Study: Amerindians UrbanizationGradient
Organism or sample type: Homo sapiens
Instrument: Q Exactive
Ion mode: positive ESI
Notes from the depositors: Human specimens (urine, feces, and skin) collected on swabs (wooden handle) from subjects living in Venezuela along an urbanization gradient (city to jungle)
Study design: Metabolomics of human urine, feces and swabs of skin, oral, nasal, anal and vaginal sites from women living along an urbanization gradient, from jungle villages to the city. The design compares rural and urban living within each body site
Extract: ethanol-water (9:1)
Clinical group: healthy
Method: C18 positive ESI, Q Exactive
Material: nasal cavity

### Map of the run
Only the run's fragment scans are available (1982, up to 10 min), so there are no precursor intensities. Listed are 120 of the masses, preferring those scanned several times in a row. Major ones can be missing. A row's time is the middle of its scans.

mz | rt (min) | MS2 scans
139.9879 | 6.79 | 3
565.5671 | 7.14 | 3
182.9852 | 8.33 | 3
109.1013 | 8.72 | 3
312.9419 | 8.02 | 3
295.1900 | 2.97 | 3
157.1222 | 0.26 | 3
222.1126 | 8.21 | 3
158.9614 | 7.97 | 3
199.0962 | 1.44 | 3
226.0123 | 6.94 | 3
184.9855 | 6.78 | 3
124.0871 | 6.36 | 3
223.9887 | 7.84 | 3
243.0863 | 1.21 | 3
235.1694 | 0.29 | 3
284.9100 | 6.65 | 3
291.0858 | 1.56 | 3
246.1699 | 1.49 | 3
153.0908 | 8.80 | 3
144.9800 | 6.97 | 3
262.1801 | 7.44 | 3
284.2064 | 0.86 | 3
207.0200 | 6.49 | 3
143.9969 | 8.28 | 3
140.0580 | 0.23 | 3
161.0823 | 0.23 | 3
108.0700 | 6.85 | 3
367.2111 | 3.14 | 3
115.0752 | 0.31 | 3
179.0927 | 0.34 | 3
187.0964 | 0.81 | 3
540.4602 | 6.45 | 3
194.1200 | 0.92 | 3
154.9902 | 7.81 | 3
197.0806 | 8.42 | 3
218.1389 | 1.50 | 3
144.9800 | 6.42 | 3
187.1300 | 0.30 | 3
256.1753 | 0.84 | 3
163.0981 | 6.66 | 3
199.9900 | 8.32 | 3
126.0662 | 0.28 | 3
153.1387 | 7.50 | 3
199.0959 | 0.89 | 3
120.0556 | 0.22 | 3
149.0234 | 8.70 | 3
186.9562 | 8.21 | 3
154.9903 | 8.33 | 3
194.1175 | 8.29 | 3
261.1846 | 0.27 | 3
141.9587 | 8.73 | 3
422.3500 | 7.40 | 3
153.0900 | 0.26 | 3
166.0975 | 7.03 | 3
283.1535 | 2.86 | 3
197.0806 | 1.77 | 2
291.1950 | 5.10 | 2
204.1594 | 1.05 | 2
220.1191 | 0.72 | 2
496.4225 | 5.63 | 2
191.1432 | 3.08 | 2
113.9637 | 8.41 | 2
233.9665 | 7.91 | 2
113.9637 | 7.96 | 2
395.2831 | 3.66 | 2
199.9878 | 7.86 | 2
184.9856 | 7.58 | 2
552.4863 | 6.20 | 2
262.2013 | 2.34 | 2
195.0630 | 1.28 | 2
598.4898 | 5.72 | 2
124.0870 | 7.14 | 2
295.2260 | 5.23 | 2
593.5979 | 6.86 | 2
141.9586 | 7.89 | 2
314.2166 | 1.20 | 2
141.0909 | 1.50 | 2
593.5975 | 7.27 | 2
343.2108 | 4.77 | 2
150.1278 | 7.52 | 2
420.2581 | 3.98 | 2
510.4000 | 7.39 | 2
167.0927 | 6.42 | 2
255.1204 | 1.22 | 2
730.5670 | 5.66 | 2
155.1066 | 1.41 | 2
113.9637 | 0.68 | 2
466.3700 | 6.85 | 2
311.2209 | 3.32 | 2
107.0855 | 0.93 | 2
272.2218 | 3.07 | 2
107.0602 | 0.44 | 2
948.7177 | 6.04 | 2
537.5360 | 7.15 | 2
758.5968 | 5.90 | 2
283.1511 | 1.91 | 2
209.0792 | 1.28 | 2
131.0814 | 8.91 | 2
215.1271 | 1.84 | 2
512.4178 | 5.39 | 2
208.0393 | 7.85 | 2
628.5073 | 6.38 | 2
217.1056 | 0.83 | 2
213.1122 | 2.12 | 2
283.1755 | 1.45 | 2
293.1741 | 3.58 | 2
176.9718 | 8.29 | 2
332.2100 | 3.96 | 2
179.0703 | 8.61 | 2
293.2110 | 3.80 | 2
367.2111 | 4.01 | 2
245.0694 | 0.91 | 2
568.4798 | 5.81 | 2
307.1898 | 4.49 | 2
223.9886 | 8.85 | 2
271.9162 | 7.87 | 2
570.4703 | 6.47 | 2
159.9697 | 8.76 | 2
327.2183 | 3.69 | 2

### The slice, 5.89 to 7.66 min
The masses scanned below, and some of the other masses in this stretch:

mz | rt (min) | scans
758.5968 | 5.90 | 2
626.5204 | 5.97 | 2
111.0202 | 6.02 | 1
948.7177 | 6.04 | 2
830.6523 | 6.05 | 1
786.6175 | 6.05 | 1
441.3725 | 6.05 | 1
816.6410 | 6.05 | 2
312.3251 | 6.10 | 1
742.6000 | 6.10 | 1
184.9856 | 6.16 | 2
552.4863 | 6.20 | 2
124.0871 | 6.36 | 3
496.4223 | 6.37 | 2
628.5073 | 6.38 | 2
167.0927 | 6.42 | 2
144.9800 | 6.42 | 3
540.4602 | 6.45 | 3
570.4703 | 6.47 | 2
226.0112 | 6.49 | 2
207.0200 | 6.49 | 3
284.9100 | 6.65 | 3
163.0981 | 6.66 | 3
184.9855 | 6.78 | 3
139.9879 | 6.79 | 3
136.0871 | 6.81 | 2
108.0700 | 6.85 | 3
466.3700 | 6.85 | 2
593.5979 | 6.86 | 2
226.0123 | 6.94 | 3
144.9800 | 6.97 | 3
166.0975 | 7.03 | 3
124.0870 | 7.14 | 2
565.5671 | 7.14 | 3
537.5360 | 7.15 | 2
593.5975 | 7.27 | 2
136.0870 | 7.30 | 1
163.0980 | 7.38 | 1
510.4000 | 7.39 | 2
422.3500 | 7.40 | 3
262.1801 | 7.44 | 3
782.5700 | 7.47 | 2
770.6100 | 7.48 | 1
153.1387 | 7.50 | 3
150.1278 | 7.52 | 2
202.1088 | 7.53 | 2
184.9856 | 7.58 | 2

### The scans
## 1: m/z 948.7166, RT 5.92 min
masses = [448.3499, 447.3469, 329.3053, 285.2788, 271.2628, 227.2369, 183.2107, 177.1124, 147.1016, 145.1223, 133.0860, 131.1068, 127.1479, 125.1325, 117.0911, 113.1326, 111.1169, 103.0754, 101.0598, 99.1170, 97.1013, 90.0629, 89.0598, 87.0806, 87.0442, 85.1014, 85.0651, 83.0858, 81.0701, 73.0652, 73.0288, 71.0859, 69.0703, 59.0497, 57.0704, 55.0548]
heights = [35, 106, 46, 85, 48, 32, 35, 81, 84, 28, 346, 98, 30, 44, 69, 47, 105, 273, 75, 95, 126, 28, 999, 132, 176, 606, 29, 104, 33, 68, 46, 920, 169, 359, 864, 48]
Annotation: Tentative composition C48H102NO16+. Estimated probability 0.54.
Annotated peaks: 55.0548 C4H7+ | 57.0704 C4H9+ | 59.0497 C3H7O+ | 69.0703 C5H9+ | 71.0859 C5H11+ | 73.0288 C3H5O2+ | 73.0652 C4H9O+ | 83.0858 C6H11+ | 85.1014 C6H13+ | 87.0442 C4H7O2+ | 87.0806 C5H11O+ | 89.0598 C4H9O2+ | 97.1013 C7H13+ | 99.1170 C7H15+ | 101.0598 C5H9O2+ | 103.0754 C5H11O2+ | 111.1169 C8H15+ | 113.1326 C8H17+ | 117.0911 C6H13O2+ | 125.1325 C9H17+ | 131.1068 C7H15O2+ | 133.0860 C6H13O3+ | 147.1016 C7H15O3+ | 177.1124 C8H17O4+ | 271.2628 C17H35O2+ | 285.2788 C18H37O2+ | 329.3053 C20H41O3+ | 447.3469 C28H47O4+

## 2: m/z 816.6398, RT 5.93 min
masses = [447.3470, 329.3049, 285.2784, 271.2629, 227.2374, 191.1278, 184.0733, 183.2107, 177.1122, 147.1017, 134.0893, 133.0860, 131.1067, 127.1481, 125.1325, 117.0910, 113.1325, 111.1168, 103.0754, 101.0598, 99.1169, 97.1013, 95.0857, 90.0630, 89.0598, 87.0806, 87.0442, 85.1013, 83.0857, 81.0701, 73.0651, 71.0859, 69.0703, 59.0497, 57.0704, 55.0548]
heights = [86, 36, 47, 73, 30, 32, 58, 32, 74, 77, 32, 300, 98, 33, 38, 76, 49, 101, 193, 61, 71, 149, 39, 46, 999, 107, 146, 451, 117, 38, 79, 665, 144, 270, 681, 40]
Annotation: Likely formula C42H86O13 ([M+NH4]+, ion C42H90NO13+). Estimated probability 0.95. Class: Organooxygen compounds.
Annotated peaks: 57.0704 C4H9+ | 59.0497 C3H7O+ | 69.0703 C5H9+ | 71.0859 C5H11+ | 73.0651 C4H9O+ | 83.0857 C6H11+ | 85.1013 C6H13+ | 87.0442 C4H7O2+ | 87.0806 C5H11O+ | 89.0598 C4H9O2+ | 97.1013 C7H13+ | 99.1169 C7H15+ | 101.0598 C5H9O2+ | 103.0754 C5H11O2+ | 111.1168 C8H15+ | 113.1325 C8H17+ | 117.0910 C6H13O2+ | 131.1067 C7H15O2+ | 133.0860 C6H13O3+ | 147.1017 C7H15O3+ | 177.1122 C8H17O4+ | 271.2629 C17H35O2+ | 285.2784 C18H37O2+ | 447.3470 C28H47O4+
Chance of each structure for C42H86O13 [M+NH4]+: CCCCCCCCCCCCOCC(C)OCC(C)OCC(C)OCC(C)OCC(C)OCC(C)OCCOCCOCCOCCOCCOCCO: 0.16 | CCCCCCCCCCCCCOCC(C)OCC(C)OCC(C)OCC(C)OCC(C)OCCOCCOCCOCCOCCOCCOCCO (in silico): 0.06 | not listed: 0.78

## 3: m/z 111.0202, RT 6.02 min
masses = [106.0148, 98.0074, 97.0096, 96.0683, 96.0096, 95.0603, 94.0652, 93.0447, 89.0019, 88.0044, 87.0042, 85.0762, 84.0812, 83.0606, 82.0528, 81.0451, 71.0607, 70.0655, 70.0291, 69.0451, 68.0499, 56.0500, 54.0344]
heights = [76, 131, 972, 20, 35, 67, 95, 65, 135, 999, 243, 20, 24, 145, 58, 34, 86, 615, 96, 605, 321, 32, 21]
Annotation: No formula scored well. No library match.

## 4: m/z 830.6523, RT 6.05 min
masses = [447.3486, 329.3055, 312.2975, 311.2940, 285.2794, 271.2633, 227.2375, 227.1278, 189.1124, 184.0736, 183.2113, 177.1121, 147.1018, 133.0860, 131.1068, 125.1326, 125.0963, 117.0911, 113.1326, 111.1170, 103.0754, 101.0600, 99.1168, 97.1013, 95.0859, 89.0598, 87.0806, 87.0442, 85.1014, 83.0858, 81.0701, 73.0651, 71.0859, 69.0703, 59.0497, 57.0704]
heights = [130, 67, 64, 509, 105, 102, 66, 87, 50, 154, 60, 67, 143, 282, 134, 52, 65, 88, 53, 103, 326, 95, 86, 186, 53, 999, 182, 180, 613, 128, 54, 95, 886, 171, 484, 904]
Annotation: Tentative composition C43H92NO13+. Estimated probability 0.52.
Annotated peaks: 57.0704 C4H9+ | 59.0497 C3H7O+ | 69.0703 C5H9+ | 71.0859 C5H11+ | 73.0651 C4H9O+ | 81.0701 C6H9+ | 83.0858 C6H11+ | 85.1014 C6H13+ | 87.0442 C4H7O2+ | 87.0806 C5H11O+ | 89.0598 C4H9O2+ | 95.0859 C7H11+ | 97.1013 C7H13+ | 99.1168 C7H15+ | 101.0600 C5H9O2+ | 103.0754 C5H11O2+ | 111.1170 C8H15+ | 113.1326 C8H17+ | 117.0911 C6H13O2+ | 125.1326 C9H17+ | 131.1068 C7H15O2+ | 133.0860 C6H13O3+ | 147.1018 C7H15O3+ | 177.1121 C8H17O4+ | 183.2113 C13H27+ | 189.1124 C9H17O4+ | 227.1278 C12H19O4+ | 227.2375 C15H31O+ | 271.2633 C17H35O2+ | 285.2794 C18H37O2+ | 311.2940 C20H39O2+ | 329.3055 C20H41O3+ | 447.3486 C28H47O4+
Chance of each structure for C43H88O13 [M+NH4]+: CCCCCCCCCCCCCOCC(C)OCC(C)OCC(C)OCC(C)OCC(C)OCC(C)OCCOCCOCCOCCOCCOCCO: 0.11 | CCCCCCCCCCCCCCOCC(C)OCC(C)OCC(C)OCC(C)OCC(C)OCCOCCOCCOCCOCCOCCOCCO (in silico): 0.03 | not listed: 0.86

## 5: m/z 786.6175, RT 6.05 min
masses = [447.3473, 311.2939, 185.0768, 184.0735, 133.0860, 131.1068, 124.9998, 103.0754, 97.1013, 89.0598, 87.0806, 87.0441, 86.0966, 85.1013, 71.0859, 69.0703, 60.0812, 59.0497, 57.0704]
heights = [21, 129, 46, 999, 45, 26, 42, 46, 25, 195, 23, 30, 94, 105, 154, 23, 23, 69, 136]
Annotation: By mass alone: 89.0598 C4H9O2+, 86.0966 C5H12N+, 85.1013 C6H13+, 71.0859 C5H11+, 59.0497 C3H7O+, 57.0704 C4H9+. Possible markers: 89.0598 (polyethylene glycol unit). No formula scored well. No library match.

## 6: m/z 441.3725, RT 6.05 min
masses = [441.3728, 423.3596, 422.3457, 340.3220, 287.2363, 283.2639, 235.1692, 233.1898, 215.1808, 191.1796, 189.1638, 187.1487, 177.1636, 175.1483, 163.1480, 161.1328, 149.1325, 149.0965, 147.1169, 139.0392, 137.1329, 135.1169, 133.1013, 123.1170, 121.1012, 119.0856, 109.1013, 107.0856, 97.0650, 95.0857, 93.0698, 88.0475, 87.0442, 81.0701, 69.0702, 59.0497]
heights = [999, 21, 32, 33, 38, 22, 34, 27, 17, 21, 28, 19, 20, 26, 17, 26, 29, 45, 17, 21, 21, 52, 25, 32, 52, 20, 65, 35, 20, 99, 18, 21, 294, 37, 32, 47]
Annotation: Likely formula C30H48O2 ([M+H]+, ion C30H49O2+). Estimated probability 0.93. Class: Prenol lipids.
Annotated peaks: 59.0497 C3H7O+ | 69.0702 C5H9+ | 81.0701 C6H9+ | 87.0442 C4H7O2+ | 93.0698 C7H9+ | 95.0857 C7H11+ | 97.0650 C6H9O+ | 107.0856 C8H11+ | 109.1013 C8H13+ | 119.0856 C9H11+ | 123.1170 C9H15+ | 133.1013 C10H13+ | 135.1169 C10H15+ | 137.1329 C10H17+ | 147.1169 C11H15+ | 149.0965 C10H13O+ | 149.1325 C11H17+ | 161.1328 C12H17+ | 163.1480 C12H19+ | 175.1483 C13H19+ | 177.1636 C13H21+ | 187.1487 C14H19+ | 189.1638 C14H21+ | 191.1796 C14H23+ | 233.1898 C16H25O+ | 235.1692 C15H23O2+ | 283.2639 C18H35O2+ | 287.2363 C20H31O+ | 441.3728 C30H49O2+ (precursor)
Chance of each structure for C30H48O2 [M+H]+: 11-oxo-beta-amyrin, CC1(C)CCC2(C)CCC3(C)C(=CC(=O)C4C5(C)CCC(O)C(C)(C)C5CCC43C)C2C1: 0.28 | 11-oxo-alpha-amyrin, CC1CCC2(C)CCC3(C)C(=CC(=O)C4C5(C)CCC(O)C(C)(C)C5CCC43C)C2C1C: 0.17 | not listed: 0.55

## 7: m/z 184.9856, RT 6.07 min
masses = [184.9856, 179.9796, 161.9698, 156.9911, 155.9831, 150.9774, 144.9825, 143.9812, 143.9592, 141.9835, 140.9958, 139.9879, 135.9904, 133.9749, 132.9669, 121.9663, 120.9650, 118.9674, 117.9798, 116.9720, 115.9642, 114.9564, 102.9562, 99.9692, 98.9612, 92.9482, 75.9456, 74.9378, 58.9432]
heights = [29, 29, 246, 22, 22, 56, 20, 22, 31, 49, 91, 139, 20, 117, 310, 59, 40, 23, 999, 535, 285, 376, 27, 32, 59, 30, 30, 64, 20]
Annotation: Reads as inorganic or metal-containing ion. Estimated probability 0.80.

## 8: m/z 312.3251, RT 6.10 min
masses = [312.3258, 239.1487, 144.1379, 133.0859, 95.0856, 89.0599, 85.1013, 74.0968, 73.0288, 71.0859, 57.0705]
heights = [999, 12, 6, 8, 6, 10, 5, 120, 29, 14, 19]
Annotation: Tentatively N,N-diethylhexadecanamide, CCCCCCCCCCCCCCCC(=O)N(CC)CC or a related isomer (C20H41NO, [M+H]+). Estimated probability 0.68. Class: Fatty Acyls.
Annotated peaks: 57.0705 C4H9+ | 71.0859 C5H11+ | 74.0968 C4H12N+ | 85.1013 C6H13+ | 95.0856 C7H11+ | 144.1379 C8H18NO+ | 312.3258 C20H42NO+ (precursor)

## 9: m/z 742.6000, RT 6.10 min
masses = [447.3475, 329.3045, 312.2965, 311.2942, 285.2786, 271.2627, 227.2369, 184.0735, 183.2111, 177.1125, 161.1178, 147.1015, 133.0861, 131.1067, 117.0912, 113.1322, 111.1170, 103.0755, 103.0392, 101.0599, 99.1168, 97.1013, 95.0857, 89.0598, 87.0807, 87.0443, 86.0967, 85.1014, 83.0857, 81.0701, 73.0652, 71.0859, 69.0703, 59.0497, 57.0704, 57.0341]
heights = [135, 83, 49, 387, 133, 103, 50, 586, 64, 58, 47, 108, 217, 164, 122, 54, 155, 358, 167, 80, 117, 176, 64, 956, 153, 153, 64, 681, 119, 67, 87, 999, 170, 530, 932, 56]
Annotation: By mass alone: 133.0861 C6H13O3+, 131.1067 C7H15O2+, 117.0912 C6H13O2+, 113.1322 C8H17+, 111.1170 C8H15+, 103.0755 C5H11O2+, 103.0392 C4H7O3+, 101.0599 C5H9O2+, 99.1168 C7H15+, 97.1013 C7H13+, 95.0857 C7H11+, 89.0598 C4H9O2+, 87.0807 C5H11O+, 87.0443 C4H7O2+, 86.0967 C5H12N+, 85.1014 C6H13+, 83.0857 C6H11+, 81.0701 C6H9+, 73.0652 C4H9O+, 71.0859 C5H11+, 69.0703 C5H9+, 59.0497 C3H7O+, 57.0704 C4H9+, 57.0341 C3H5O+. Possible markers: 133.0861 (polyethylene glycol unit), 89.0598 (polyethylene glycol unit). No formula scored well. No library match.

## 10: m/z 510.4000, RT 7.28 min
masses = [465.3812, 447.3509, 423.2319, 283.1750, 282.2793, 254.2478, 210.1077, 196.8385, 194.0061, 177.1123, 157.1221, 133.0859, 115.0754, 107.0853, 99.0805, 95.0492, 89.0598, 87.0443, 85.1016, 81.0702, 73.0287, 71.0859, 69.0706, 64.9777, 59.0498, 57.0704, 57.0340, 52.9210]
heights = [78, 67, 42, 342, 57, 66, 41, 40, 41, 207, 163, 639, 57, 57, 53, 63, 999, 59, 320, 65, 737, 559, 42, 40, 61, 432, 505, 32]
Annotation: Likely formula C26H52O8 ([M+NH4]+, ion C26H56NO8+). Estimated probability 0.91.
Annotated peaks: 57.0340 C3H5O+ | 57.0704 C4H9+ | 59.0498 C3H7O+ | 69.0706 C5H9+ | 71.0859 C5H11+ | 73.0287 C3H5O2+ | 81.0702 C6H9+ | 85.1016 C6H13+ | 87.0443 C4H7O2+ | 89.0598 C4H9O2+ | 95.0492 C6H7O+ | 99.0805 C6H11O+ | 107.0853 C8H11+ | 115.0754 C6H11O2+ | 133.0859 C6H13O3+ | 157.1221 C9H17O2+ | 177.1123 C8H17O4+ | 254.2478 C16H32NO+ | 283.1750 C12H27O7+ | 465.3812 C25H53O7+ (loss of CH3NO)

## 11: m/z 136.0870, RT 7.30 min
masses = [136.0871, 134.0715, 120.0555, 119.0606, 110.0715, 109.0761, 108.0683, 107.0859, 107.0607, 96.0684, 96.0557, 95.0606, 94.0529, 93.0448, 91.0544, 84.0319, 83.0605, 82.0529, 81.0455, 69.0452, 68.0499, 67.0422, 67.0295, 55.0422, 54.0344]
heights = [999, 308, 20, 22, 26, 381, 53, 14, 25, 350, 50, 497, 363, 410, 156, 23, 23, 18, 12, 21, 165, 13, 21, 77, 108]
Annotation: Ion formula C7H10N3+; adduct and structure open. Estimated probability 1.00.
Annotated peaks: 54.0344 C3H4N+ (loss of C4H6N2) | 67.0295 C3H3N2+ (loss of C4H7N) | 68.0499 C4H6N+ (loss of C3H4N2) | 69.0452 C3H5N2+ (loss of C4H5N) | 83.0605 C4H7N2+ (loss of C3H3N) | 93.0448 C5H5N2+ (loss of C2H5N) | 94.0529 C5H6N2+• | 95.0606 C5H7N2+ (loss of C2H3N) | 107.0607 C6H7N2+ (loss of CH3N) | 108.0683 C6H8N2+• | 109.0761 C6H9N2+ (loss of HCN) | 110.0715 C5H8N3+ (loss of C2H2) | 119.0606 C7H7N2+ (loss of NH3) | 120.0555 C6H6N3+ (loss of CH4) | 136.0871 C7H10N3+ (precursor)

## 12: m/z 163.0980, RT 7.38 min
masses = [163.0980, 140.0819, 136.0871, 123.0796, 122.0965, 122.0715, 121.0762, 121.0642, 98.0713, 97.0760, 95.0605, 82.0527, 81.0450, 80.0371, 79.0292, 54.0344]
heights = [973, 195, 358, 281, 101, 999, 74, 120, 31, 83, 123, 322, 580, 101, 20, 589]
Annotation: Ion formula C8H11N4+; adduct and structure open. Estimated probability 1.00.
Annotated peaks: 54.0344 C3H4N+ | 80.0371 C4H4N2+• | 81.0450 C4H5N2+ (loss of C4H6N2) | 95.0605 C5H7N2+ (loss of C3H4N2) | 97.0760 C5H9N2+ (loss of C3H2N2) | 121.0642 C6H7N3+• | 121.0762 C7H9N2+ (loss of CH2N2) | 122.0715 C6H8N3+ (loss of C2H3N) | 136.0871 C7H10N3+ (loss of HCN) | 163.0980 C8H11N4+ (precursor)

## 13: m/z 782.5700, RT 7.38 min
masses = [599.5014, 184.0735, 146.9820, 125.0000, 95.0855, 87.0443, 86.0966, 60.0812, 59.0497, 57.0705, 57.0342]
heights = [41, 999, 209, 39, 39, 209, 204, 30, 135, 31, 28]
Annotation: Ion formula C42H82NNaO8P+; adduct and structure open. Estimated probability 0.95. Class: Glycerophospholipids.
Annotated peaks: 59.0497 C3H7O+ | 86.0966 C5H12N+ | 87.0443 C4H7O2+ | 146.9820 C2H5NaO4P+

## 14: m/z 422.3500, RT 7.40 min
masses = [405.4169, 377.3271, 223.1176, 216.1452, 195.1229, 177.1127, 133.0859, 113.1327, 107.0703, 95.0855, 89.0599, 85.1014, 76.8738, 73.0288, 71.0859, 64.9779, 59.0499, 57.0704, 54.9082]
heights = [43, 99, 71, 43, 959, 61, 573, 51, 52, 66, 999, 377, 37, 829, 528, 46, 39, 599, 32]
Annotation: Likely formula C22H44O6 ([M+NH4]+, ion C22H48NO6+). Estimated probability 0.94. Class: Carboxylic acids and derivatives.
Annotated peaks: 57.0704 C4H9+ | 71.0859 C5H11+ | 73.0288 C3H5O2+ | 85.1014 C6H13+ | 95.0855 C7H11+ | 107.0703 C4H11O3+ | 113.1327 C8H17+ | 195.1229 C8H19O5+ | 223.1176 C9H19O6+ | 377.3271 C21H45O5+ (loss of CH3NO)
Chance of each structure for C22H44O6 [M+NH4]+: CCCCCCCCCCCCCOCCOCCOCCOCCOC=O (in silico): 0.20 | not listed: 0.80

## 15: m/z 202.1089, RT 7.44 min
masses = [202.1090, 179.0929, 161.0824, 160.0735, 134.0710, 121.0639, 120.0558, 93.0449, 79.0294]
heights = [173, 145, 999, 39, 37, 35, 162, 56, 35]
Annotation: Ion formula C10H12N5+; adduct and structure open. Estimated probability 1.00.
Annotated peaks: 93.0449 C5H5N2+ | 120.0558 C6H6N3+ (loss of C4H6N2) | 161.0824 C8H9N4+ (loss of C2H3N) | 202.1090 C10H12N5+ (precursor)

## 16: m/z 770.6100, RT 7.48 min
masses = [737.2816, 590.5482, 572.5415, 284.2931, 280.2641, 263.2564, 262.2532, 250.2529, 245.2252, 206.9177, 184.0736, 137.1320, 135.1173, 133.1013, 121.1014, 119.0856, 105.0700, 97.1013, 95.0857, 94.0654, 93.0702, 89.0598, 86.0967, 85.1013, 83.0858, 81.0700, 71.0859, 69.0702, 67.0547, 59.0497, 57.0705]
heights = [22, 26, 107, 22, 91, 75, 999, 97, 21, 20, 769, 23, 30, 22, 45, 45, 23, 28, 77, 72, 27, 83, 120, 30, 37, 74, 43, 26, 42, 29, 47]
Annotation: Level 3: PC O-36:3 | C44H84NO7P | [M+H]+. Only the total of carbons and double bonds is known.
Annotated peaks: 57.0705 C4H9+ | 67.0547 C5H7+ | 71.0859 C5H11+ | 81.0700 C6H9+ | 86.0967 C5H12N+ | 94.0654 C6H8N+ | 95.0857 C7H11+ | 119.0856 C9H11+ | 184.0736 C5H15NO4P+ | 250.2529 C17H32N+ | 262.2532 C18H32N+ | 280.2641 C18H34NO+ | 572.5415 C38H70NO2+

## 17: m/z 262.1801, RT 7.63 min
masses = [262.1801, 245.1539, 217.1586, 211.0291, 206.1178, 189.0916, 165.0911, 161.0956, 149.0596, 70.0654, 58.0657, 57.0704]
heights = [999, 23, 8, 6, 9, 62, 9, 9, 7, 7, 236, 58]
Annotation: Ion formula C16H24NO2+; adduct and structure open. Estimated probability 1.00.
Annotated peaks: 57.0704 C4H9+ | 58.0657 C3H8N+ | 189.0916 C12H13O2+ (loss of C4H11N) | 245.1539 C16H21O2+ (loss of NH3) | 262.1801 C16H24NO2+ (precursor)

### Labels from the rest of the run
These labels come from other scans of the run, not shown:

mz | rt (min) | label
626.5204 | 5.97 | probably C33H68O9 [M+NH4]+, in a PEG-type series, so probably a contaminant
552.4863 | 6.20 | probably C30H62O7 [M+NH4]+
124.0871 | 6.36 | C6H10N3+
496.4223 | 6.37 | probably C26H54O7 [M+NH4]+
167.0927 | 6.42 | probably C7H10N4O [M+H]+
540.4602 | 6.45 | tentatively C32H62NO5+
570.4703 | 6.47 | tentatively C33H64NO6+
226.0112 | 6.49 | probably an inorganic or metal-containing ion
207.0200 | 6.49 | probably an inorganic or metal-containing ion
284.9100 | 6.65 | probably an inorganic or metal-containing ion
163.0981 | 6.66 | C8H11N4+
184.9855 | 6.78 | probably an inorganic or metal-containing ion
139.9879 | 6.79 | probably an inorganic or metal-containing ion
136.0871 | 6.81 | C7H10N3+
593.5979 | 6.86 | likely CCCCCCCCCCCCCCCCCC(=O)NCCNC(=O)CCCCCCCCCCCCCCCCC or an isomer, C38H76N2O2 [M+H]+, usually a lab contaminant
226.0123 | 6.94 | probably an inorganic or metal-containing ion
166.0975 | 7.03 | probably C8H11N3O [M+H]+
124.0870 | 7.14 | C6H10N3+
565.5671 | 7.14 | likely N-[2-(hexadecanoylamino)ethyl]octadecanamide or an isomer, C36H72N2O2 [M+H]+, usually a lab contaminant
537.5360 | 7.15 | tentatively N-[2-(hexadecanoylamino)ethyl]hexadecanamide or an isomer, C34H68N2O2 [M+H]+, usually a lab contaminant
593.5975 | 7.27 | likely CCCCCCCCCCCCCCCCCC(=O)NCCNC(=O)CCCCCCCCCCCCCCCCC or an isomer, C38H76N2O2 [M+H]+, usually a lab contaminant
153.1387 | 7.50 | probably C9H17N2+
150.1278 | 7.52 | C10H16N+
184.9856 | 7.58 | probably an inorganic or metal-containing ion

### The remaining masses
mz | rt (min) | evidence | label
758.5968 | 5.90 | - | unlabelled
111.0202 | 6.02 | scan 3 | unlabelled
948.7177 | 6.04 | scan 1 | tentatively C48H102NO16+
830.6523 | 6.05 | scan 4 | tentatively C43H92NO13+
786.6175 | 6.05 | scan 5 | unlabelled
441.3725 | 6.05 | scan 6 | probably C30H48O2 [M+H]+
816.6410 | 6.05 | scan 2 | probably C42H86O13 [M+NH4]+
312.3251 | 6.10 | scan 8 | tentatively N,N-diethylhexadecanamide or an isomer, C20H41NO [M+H]+, usually a lab contaminant
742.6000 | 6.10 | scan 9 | unlabelled
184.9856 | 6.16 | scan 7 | probably an inorganic or metal-containing ion
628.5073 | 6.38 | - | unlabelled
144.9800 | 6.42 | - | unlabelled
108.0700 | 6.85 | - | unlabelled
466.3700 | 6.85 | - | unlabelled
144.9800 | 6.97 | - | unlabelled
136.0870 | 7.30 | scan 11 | C7H10N3+
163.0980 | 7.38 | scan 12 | C8H11N4+
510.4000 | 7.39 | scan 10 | probably C26H52O8 [M+NH4]+
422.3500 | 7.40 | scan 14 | probably C22H44O6 [M+NH4]+
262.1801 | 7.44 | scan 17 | C16H24NO2+
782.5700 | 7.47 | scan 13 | C42H82NNaO8P+
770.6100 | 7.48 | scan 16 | PC O-36:3, C44H84NO7P [M+H]+
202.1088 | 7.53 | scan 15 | C10H12N5+